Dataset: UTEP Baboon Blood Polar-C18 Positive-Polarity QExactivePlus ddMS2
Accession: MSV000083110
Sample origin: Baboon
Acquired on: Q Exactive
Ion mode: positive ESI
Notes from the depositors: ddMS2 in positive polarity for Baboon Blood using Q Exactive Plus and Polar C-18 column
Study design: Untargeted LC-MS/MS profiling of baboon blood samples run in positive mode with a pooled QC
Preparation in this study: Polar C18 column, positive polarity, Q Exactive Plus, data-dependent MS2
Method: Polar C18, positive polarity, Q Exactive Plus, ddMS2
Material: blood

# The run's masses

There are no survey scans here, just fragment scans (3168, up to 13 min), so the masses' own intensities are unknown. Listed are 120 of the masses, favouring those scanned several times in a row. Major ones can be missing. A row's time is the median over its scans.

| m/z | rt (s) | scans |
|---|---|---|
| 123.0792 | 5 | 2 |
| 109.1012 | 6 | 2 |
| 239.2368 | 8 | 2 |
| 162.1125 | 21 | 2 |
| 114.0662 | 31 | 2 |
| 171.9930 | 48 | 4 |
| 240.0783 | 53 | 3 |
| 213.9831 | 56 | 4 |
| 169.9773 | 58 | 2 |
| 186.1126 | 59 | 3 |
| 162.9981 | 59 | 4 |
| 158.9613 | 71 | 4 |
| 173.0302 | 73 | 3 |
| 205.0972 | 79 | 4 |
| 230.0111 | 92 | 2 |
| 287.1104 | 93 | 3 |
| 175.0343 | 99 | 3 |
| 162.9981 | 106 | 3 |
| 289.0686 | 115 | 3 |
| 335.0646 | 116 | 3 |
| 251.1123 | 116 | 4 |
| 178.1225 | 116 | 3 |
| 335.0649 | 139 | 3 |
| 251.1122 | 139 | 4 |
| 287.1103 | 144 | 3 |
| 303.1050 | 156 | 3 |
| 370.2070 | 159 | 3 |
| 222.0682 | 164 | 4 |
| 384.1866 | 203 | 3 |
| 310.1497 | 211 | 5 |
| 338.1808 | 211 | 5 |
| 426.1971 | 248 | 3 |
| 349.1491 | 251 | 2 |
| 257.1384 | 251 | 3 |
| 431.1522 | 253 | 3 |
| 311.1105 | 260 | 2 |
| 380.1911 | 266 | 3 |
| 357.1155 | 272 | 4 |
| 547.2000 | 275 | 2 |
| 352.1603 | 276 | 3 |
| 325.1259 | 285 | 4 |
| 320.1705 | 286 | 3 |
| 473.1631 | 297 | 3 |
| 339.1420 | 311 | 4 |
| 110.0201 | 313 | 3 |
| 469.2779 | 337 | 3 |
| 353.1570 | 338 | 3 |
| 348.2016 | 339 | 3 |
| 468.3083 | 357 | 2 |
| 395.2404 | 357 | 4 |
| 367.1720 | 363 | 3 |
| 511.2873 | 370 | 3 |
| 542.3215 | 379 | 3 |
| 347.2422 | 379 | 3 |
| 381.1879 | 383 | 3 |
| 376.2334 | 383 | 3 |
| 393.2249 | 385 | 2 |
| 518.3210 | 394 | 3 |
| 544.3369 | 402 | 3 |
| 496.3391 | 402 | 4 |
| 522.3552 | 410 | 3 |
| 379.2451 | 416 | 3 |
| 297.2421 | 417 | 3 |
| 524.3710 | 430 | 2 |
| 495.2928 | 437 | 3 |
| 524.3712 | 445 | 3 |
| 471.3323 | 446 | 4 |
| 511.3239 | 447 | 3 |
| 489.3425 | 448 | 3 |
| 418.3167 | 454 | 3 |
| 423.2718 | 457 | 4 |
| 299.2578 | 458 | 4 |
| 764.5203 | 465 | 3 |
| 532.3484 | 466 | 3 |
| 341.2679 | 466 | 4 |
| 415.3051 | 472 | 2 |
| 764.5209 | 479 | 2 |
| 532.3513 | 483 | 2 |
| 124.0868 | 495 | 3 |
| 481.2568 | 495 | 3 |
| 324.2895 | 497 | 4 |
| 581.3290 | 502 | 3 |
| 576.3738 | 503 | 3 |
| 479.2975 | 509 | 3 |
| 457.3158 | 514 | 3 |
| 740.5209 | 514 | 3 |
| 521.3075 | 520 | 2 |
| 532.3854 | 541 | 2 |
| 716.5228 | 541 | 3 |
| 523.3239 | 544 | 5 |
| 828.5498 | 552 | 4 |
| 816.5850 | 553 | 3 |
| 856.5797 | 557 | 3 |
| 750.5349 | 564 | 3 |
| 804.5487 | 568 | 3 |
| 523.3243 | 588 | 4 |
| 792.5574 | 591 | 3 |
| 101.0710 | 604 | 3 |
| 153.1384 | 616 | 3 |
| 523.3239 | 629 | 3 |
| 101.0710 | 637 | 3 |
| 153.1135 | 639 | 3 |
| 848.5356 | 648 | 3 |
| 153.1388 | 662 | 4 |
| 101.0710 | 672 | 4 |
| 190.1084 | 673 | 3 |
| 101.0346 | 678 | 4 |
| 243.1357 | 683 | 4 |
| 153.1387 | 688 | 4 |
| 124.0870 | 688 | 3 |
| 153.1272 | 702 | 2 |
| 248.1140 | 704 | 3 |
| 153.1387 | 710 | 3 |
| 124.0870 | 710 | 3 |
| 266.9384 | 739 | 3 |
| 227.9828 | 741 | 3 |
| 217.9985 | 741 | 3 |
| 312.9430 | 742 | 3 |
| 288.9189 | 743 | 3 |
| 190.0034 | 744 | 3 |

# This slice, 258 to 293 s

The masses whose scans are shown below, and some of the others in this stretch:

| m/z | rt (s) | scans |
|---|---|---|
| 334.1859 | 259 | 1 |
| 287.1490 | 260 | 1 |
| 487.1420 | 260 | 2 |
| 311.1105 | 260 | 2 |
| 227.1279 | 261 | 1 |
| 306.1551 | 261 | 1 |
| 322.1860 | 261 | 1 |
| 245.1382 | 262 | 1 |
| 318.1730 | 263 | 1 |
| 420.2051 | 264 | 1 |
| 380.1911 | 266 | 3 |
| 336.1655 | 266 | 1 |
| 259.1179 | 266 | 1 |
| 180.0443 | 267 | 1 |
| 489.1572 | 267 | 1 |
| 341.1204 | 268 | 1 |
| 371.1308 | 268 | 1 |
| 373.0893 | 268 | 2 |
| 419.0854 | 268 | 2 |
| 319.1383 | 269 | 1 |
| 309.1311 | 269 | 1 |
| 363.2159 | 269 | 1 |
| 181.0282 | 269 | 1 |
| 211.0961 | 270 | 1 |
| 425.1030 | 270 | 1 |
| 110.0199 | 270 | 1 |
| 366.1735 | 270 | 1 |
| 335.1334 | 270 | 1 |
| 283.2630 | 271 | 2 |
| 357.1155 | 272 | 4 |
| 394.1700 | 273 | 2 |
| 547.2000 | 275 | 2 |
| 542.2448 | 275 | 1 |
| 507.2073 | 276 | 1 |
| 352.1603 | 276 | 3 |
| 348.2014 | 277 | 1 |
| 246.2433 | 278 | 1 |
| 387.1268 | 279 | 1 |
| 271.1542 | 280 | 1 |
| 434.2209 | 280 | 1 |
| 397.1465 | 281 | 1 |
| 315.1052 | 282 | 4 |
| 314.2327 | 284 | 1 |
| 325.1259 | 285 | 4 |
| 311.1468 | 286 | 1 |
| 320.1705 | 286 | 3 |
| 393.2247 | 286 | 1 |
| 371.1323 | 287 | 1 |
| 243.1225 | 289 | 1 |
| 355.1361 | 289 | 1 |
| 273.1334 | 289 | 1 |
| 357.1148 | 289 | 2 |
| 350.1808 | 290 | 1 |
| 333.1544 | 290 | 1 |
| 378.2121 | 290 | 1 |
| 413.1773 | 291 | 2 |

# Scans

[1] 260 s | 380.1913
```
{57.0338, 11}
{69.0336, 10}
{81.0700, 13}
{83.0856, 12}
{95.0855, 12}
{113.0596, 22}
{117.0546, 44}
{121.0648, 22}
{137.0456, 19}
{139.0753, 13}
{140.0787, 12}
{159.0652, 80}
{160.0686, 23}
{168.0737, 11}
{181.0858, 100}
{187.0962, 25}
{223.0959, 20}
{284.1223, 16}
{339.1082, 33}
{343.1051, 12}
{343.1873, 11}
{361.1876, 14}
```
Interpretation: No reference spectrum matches. Formula: undetermined. Fragments with one fitting formula: 159.0652 C7H11O4+, 137.0456 C5H5N4O+, 121.0648 C8H9O+, 117.0546 C5H9O3+, 113.0596 C6H9O2+, 95.0855 C7H11+, 83.0856 C6H11+, 81.0700 C6H9+, 69.0336 C4H5O+, 57.0338 C3H5O+.

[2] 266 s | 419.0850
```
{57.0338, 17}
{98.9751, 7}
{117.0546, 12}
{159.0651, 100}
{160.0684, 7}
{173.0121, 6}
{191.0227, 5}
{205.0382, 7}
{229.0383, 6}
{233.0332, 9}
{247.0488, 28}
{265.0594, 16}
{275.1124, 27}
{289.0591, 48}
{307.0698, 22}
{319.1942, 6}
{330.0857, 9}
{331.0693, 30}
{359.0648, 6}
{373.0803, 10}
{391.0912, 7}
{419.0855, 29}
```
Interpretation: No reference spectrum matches. Candidate ion formulas, none certain: C18H21NaO8P+, score 0.09. Fragments with one fitting formula: 159.0651 C7H11O4+, 117.0546 C5H9O3+, 57.0338 C3H5O+.

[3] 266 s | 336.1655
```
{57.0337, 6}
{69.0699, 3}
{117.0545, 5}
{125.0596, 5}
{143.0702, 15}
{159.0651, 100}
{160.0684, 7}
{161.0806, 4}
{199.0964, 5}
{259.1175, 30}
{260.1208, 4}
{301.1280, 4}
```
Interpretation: Ion C14H26NO8+, likely [M+NH4]+ of C14H22O8; structure open.
Peaks: m/z 301.1280 C14H21O7+; m/z 259.1175 C12H19O6+; m/z 199.0964 C10H15O4+; m/z 161.0806 C7H13O4+; m/z 159.0651 C7H11O4+; m/z 143.0702 C7H11O3+; m/z 125.0596 C7H9O2+; m/z 117.0545 C5H9O3+; m/z 57.0337 C3H5O+
Chance of each structure for C14H22O8 [M+NH4]+: CC(=O)OCC(COC(C)=O)OC(=O)CCC(C)CC(=O)O (9%); CC(=O)OCC(COC(C)=O)OC(=O)CCCCCC(=O)O (in silico) (8%); CC(=O)OCC(COC(=O)CCCCCC(=O)O)OC(C)=O (in silico) (5%); none of these (78%)

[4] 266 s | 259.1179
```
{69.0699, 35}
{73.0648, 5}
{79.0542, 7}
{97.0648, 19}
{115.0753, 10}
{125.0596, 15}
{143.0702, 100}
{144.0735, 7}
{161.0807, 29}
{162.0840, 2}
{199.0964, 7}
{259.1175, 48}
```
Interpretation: Ion C12H19O6+, likely [M+H]+ of C12H18O6; structure open.
Peaks: m/z 259.1175 C12H19O6+ (precursor); m/z 199.0964 C10H15O4+; m/z 161.0807 C7H13O4+; m/z 143.0702 C7H11O3+; m/z 125.0596 C7H9O2+; m/z 115.0753 C6H11O2+; m/z 97.0648 C6H9O+; m/z 79.0542 C6H7+; m/z 73.0648 C4H9O+; m/z 69.0699 C5H9+

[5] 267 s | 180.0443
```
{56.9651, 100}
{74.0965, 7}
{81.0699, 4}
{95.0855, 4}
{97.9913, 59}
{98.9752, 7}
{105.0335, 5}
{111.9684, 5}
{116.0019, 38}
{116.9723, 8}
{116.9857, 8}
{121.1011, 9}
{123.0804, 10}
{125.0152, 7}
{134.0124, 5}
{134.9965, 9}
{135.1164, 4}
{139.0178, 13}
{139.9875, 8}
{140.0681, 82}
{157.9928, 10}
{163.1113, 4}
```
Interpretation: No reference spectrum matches. Formula: undetermined.

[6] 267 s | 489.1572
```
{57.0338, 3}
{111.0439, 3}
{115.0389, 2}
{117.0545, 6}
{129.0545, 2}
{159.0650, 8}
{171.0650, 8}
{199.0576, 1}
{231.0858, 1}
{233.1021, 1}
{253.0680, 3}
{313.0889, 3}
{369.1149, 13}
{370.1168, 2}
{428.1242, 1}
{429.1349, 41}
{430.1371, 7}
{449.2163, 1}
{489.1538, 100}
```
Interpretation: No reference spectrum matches. Formula: undetermined. Fragments with one fitting formula: 117.0545 C5H9O3+, 111.0439 C6H7O2+, 57.0338 C3H5O+.

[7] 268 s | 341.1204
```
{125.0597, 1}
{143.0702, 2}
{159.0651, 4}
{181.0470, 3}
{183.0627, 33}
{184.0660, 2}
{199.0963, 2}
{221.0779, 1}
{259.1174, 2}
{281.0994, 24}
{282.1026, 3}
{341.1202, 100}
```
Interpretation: Comes out with scan 3, and the two masses fit one molecule, C14H22O8, as [M+NH4]+ there and [M+Na]+ here. The ion is then C14H22NaO8+.
Peaks: m/z 341.1202 C14H22NaO8+ (precursor); m/z 281.0994 C12H18NaO6+; m/z 259.1174 C12H19O6+; m/z 199.0963 C10H15O4+; m/z 183.0627 C7H12NaO4+; m/z 181.0470 C7H10NaO4+; m/z 159.0651 C7H11O4+; m/z 143.0702 C7H11O3+
Chance of each structure for C14H22O8 [M+Na]+: CC(=O)OCC(COC(=O)CCCCCC(=O)O)OC(C)=O (in silico) (10%); CC(=O)OCC(COC(C)=O)OC(=O)CCC(C)CC(=O)O (7%); CC(=O)OCC(COC(C)=O)OC(=O)CCCCCC(=O)O (in silico) (5%); none of these (78%)

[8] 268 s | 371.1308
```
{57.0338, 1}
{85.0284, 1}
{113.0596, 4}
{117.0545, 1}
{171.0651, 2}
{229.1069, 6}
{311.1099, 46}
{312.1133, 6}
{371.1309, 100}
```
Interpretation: Ion C15H24NaO9+, likely [M+Na]+ of C15H24O9; structure open.
Peaks: m/z 371.1309 C15H24NaO9+ (precursor); m/z 311.1099 C13H20NaO7+; m/z 229.1069 C11H17O5+; m/z 171.0651 C8H11O4+; m/z 113.0596 C6H9O2+

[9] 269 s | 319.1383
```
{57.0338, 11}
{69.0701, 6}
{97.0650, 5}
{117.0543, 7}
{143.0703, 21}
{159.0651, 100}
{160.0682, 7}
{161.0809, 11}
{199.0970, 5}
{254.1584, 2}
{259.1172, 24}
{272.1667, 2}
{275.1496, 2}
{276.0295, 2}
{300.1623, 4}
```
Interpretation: Elutes with scan 3, and the two masses fit one molecule, C14H22O8, as [M+NH4]+ there and [M+H]+ here. That would make the ion C14H23O8+.
Peaks: m/z 259.1172 C12H19O6+; m/z 199.0970 C10H15O4+; m/z 161.0809 C7H13O4+; m/z 159.0651 C7H11O4+; m/z 143.0703 C7H11O3+; m/z 117.0543 C5H9O3+; m/z 97.0650 C6H9O+; m/z 69.0701 C5H9+; m/z 57.0338 C3H5O+
Chance of each structure for C14H22O8 [M+H]+: CC(=O)OCC(COC(C)=O)OC(=O)CCCCCC(=O)O (in silico) (8%); CC(=O)OCC(COC(=O)CCCCCC(=O)O)OC(C)=O (in silico) (6%); none of these (86%)

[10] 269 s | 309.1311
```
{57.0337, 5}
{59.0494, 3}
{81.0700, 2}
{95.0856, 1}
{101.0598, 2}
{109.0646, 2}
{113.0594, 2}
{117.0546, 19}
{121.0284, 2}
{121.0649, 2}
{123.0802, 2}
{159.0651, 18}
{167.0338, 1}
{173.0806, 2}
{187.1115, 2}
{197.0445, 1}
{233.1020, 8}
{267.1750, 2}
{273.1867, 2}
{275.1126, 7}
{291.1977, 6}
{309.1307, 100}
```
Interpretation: Ion formula probably C14H22NaO6+. The call may need more than this one scan.
Peaks: m/z 309.1307 C14H22NaO6+ (precursor); m/z 233.1020 C10H17O6+; m/z 197.0445 C9H9O5+; m/z 187.1115 C13H15O+; m/z 173.0806 C8H13O4+; m/z 167.0338 C8H7O4+; m/z 159.0651 C7H11O4+; m/z 123.0802 C8H11O+; m/z 121.0649 C8H9O+; m/z 121.0284 C7H5O2+; m/z 117.0546 C5H9O3+; m/z 113.0594 C6H9O2+; m/z 109.0646 C7H9O+; m/z 101.0598 C5H9O2+; m/z 95.0856 C7H11+; m/z 81.0700 C6H9+; m/z 59.0494 C3H7O+; m/z 57.0337 C3H5O+

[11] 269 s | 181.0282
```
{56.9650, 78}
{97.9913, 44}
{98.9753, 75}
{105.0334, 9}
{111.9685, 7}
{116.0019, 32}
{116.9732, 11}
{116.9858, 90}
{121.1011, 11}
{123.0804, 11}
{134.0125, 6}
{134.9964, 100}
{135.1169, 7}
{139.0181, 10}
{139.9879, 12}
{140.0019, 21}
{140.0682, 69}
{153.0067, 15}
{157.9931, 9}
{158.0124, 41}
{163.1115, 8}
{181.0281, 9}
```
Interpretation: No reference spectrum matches. Formula: undetermined. Neutral losses: C2H2O to 139.0181.

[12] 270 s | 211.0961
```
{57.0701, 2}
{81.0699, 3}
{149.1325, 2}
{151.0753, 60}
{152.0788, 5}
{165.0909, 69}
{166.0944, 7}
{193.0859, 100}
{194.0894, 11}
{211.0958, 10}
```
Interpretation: [M+H]+ of C11H14O4; a weak lead is 3-(3,5-dimethoxyphenyl)propanoic acid, COc1cc(CCC(=O)O)cc(OC)c1 or something close to it. Class: Phenylpropanoic acids.
Peaks: m/z 211.0958 C11H15O4+ (precursor); m/z 193.0859 C11H13O3+; m/z 165.0909 C10H13O2+; m/z 151.0753 C9H11O2+
Chance of each structure for C11H14O4 [M+H]+: 3-(3,5-dimethoxyphenyl)propanoic acid, COc1cc(CCC(=O)O)cc(OC)c1 (38%); none of these (62%)

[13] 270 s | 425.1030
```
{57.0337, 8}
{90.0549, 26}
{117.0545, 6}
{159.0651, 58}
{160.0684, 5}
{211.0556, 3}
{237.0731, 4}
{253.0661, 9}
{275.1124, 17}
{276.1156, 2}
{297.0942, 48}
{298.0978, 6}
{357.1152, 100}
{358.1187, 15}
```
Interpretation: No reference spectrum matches. Formula: undetermined. Fragments with one fitting formula: 159.0651 C7H11O4+, 117.0545 C5H9O3+, 90.0549 C3H8NO2+, 57.0337 C3H5O+.

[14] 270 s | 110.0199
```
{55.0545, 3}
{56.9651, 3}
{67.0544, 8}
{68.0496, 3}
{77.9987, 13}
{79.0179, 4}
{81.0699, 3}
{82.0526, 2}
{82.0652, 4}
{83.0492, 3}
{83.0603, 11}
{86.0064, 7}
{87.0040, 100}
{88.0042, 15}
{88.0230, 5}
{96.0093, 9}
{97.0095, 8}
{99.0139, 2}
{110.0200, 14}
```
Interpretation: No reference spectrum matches. Formula: undetermined.

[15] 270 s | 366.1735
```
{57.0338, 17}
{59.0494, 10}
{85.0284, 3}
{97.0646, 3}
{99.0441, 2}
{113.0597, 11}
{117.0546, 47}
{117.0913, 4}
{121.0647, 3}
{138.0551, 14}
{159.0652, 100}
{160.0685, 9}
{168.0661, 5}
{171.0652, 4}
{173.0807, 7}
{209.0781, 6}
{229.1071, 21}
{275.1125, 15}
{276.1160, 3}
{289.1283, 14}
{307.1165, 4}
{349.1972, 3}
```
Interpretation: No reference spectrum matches. Candidate ion formulas, none certain: C13H29NNaO9+, score 0.13. Fragments with one fitting formula: 159.0652 C7H11O4+, 138.0551 C7H8NO2+, 117.0546 C5H9O3+, 113.0597 C6H9O2+, 59.0494 C3H7O+, 57.0338 C3H5O+.

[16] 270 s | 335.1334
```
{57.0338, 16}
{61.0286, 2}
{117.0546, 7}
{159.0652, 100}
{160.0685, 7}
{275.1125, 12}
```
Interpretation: The ion is C14H23O9+.
Peaks: m/z 275.1125 C12H19O7+; m/z 159.0652 C7H11O4+; m/z 117.0546 C5H9O3+; m/z 57.0338 C3H5O+

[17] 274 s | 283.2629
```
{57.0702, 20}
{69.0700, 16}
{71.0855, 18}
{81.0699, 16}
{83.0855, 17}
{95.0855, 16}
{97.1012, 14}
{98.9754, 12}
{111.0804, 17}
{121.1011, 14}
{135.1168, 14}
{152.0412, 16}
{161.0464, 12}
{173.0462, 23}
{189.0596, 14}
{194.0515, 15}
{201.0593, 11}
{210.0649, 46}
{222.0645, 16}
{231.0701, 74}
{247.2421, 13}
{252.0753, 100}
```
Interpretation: The ion is C18H35O2+. This scan alone may not settle the call. Much of the strong signal is not assigned to this ion.

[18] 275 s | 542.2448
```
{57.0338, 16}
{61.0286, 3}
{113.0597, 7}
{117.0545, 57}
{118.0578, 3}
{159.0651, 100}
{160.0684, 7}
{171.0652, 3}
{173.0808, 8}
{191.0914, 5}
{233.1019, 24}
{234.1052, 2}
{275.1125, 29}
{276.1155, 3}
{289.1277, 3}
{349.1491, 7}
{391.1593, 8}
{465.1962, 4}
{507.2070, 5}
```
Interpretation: Ion C22H40NO14+, likely [M+NH4]+ of C22H36O14; structure open. Class: Glycerolipids.
Peaks: m/z 507.2070 C22H35O13+; m/z 391.1593 C17H27O10+; m/z 349.1491 C15H25O9+; m/z 275.1125 C12H19O7+; m/z 233.1019 C10H17O6+; m/z 191.0914 C8H15O5+; m/z 173.0808 C8H13O4+; m/z 159.0651 C7H11O4+; m/z 117.0545 C5H9O3+; m/z 113.0597 C6H9O2+; m/z 57.0338 C3H5O+

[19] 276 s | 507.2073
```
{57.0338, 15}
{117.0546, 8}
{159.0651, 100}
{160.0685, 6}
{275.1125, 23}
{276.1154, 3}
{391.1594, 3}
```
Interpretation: Appears at about the same time as scan 18, and the two masses fit one molecule, C22H36O14, as [M+NH4]+ there and [M+H-H2O]+ here. So this ion is probably C22H35O13+.
Peaks: m/z 275.1125 C12H19O7+; m/z 159.0651 C7H11O4+; m/z 117.0546 C5H9O3+; m/z 57.0338 C3H5O+

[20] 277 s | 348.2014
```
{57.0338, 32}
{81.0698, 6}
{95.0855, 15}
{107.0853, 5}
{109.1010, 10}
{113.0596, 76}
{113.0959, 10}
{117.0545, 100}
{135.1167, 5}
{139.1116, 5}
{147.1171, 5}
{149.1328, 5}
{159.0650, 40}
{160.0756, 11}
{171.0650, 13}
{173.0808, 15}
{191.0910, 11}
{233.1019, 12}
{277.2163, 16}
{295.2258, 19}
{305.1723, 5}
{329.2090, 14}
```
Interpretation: Ion formula probably C16H30NO7+.
Peaks: m/z 233.1019 C10H17O6+; m/z 191.0910 C8H15O5+; m/z 173.0808 C8H13O4+; m/z 171.0650 C8H11O4+; m/z 160.0756 C10H10NO+; m/z 159.0650 C7H11O4+; m/z 149.1328 C11H17+; m/z 147.1171 C11H15+; m/z 139.1116 C9H15O+; m/z 135.1167 C10H15+; m/z 117.0545 C5H9O3+; m/z 113.0959 C7H13O+; m/z 113.0596 C6H9O2+; m/z 109.1010 C8H13+; m/z 107.0853 C8H11+; m/z 95.0855 C7H11+; m/z 81.0698 C6H9+; m/z 57.0338 C3H5O+

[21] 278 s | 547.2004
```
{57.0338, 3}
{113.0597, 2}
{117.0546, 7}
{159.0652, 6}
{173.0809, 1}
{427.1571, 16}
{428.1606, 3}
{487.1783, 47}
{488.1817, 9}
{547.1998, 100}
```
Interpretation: Elutes with scan 18, and the two masses fit one molecule, C22H36O14, as [M+NH4]+ there and [M+Na]+ here. The ion is then C22H36NaO14+.
Peaks: m/z 547.1998 C22H36NaO14+ (precursor); m/z 487.1783 C20H32NaO12+; m/z 427.1571 C18H28NaO10+; m/z 159.0652 C7H11O4+; m/z 117.0546 C5H9O3+; m/z 113.0597 C6H9O2+; m/z 57.0338 C3H5O+

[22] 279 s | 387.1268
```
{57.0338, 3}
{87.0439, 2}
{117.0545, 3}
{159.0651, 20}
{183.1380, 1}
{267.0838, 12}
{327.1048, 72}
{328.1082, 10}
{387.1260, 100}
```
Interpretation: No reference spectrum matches. Candidate ion formulas, none certain: C15H24NaO10+, score 0.20. Neutral losses: C2H4O2 to 327.1048. Fragments with one fitting formula: 159.0651 C7H11O4+.

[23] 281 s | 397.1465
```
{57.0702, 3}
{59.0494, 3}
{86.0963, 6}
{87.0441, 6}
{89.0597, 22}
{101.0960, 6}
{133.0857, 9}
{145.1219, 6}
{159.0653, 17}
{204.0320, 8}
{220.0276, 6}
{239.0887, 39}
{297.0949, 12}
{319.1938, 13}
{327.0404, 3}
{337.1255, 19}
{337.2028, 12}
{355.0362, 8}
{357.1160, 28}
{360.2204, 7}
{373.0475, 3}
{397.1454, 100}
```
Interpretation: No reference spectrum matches. Formula: undetermined. Neutral losses: C2H4O2 to 337.1255. Fragments with one fitting formula: 159.0653 C7H11O4+, 133.0857 C6H13O3+, 101.0960 C6H13O+, 89.0597 C4H9O2+, 87.0441 C4H7O2+, 86.0963 C5H12N+, 59.0494 C3H7O+, 57.0702 C4H9+.

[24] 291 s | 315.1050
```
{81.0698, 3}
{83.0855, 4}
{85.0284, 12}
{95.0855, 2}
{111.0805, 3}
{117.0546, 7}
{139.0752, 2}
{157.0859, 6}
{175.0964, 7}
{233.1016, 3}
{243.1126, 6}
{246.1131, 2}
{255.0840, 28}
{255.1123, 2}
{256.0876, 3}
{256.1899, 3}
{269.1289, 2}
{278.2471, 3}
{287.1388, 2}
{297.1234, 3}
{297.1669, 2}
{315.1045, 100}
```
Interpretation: Ion C12H20NaO8+, likely [M+Na]+ of C12H20O8; structure open.
Peaks: m/z 315.1045 C12H20NaO8+ (precursor); m/z 255.0840 C10H16NaO6+; m/z 233.1016 C10H17O6+; m/z 175.0964 C8H15O4+; m/z 157.0859 C8H13O3+; m/z 139.0752 C8H11O2+; m/z 117.0546 C5H9O3+; m/z 111.0805 C7H11O+; m/z 95.0855 C7H11+; m/z 85.0284 C4H5O2+; m/z 83.0855 C6H11+; m/z 81.0698 C6H9+
Chance of each structure for C12H20O8 [M+Na]+: [3-(2,3-diacetyloxypropoxy)-2-hydroxypropyl] acetate, CC(=O)OCC(O)COCC(COC(C)=O)OC(C)=O (10%); CC(=O)OCC(COCC(CO)OC(C)=O)OC(C)=O (6%); [2-(2,3-diacetyloxypropoxy)-3-hydroxypropyl] acetate, CC(=O)OCC(CO)OCC(COC(C)=O)OC(C)=O (5%); none of these (79%)

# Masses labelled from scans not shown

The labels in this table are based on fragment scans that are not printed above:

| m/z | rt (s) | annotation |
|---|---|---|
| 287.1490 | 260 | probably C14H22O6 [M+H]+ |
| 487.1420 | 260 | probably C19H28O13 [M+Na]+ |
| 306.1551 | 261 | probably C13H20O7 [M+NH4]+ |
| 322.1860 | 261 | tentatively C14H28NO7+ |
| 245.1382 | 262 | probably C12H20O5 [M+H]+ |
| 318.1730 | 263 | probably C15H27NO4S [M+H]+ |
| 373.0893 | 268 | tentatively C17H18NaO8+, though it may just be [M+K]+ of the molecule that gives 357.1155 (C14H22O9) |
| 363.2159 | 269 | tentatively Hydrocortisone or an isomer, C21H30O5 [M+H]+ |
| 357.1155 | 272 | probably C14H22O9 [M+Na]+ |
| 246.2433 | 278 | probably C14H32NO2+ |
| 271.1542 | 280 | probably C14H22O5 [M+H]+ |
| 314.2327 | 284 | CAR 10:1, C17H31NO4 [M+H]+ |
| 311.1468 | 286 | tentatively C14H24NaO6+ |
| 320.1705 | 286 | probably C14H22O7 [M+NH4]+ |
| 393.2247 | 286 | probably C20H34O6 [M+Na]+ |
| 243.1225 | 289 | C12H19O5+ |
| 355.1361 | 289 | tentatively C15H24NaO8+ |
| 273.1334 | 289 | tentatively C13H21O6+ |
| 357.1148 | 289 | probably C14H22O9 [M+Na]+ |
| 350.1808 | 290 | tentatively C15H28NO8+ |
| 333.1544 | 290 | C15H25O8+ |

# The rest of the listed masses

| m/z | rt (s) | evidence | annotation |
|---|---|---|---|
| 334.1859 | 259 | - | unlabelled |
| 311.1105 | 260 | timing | probably [M+Na]+ of the molecule that gives 306.1551 (C13H20O7) |
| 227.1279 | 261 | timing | probably [M+H-H2O]+ of the molecule that gives 245.1382 (C12H20O5) |
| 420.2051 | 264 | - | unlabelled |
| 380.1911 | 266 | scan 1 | unlabelled |
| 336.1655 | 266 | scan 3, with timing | probably [M+NH4]+ of the molecule that gives 319.1383 (C14H22O8) |
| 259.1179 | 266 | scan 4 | probably C12H18O6 [M+H]+ |
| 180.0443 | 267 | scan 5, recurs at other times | unlabelled (perhaps background, or a peak's tail) |
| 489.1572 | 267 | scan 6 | unlabelled |
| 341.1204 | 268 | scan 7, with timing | probably [M+Na]+ of the molecule that gives 319.1383 (C14H22O8) |
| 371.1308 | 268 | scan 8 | probably C15H24O9 [M+Na]+ |
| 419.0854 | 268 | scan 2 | unlabelled |
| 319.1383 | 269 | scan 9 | probably C14H22O8 [M+H]+ |
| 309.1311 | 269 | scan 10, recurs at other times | tentatively C14H22NaO6+ (perhaps background, or a peak's tail) |
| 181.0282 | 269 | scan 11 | unlabelled |
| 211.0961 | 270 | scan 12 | tentatively 3-(3,5-dimethoxyphenyl)propanoic acid or an isomer, C11H14O4 [M+H]+ |
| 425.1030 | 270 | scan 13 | unlabelled |
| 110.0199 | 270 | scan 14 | unlabelled |
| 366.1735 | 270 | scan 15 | unlabelled |
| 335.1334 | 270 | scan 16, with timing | probably [M+H]+ of the molecule that gives 357.1155 (C14H22O9) |
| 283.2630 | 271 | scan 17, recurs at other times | probably C18H35O2+ (the spectrum may be mixed) (perhaps background, or a peak's tail) |
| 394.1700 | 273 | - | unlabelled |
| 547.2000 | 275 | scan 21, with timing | probably [M+Na]+ of the molecule that gives 542.2448 (C22H36O14) |
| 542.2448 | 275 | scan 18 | probably C22H36O14 [M+NH4]+ |
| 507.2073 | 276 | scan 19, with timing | probably [M+H-H2O]+ of the molecule that gives 542.2448 (C22H36O14) |
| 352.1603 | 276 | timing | probably [M+NH4]+ of the molecule that gives 357.1155 (C14H22O9) |
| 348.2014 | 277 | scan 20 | tentatively C16H30NO7+ |
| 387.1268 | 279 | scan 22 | unlabelled |
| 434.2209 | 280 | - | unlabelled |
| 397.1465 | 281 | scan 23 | unlabelled |
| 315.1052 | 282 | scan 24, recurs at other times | probably C12H20O8 [M+Na]+ (perhaps background, or a peak's tail) |
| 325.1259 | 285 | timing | probably [M+Na]+ of the molecule that gives 320.1705 (C14H22O7) |
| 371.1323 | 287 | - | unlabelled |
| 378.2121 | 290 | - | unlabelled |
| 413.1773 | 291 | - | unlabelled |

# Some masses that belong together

- At 261 s, 2 masses probably come from one molecule, C13H20O7: 306.1551 [M+NH4]+ and 311.1105 [M+Na]+.
- At 262 s, 2 masses probably come from one molecule, C12H20O5: 245.1382 [M+H]+ and 227.1279 [M+H-H2O]+.
- At 269 s, 3 masses probably come from one molecule, C14H22O8: 319.1383 [M+H]+, 341.1204 [M+Na]+ and 336.1655 [M+NH4]+.
- At 272 s, 3 masses probably come from one molecule, C14H22O9: 357.1155 [M+Na]+, 335.1334 [M+H]+ and 352.1603 [M+NH4]+.
- At 275 s, 3 masses probably come from one molecule, C22H36O14: 542.2448 [M+NH4]+, 547.2000 [M+Na]+ and 507.2073 [M+H-H2O]+.
- At 286 s, 2 masses probably come from one molecule, C14H22O7: 320.1705 [M+NH4]+ and 325.1259 [M+Na]+.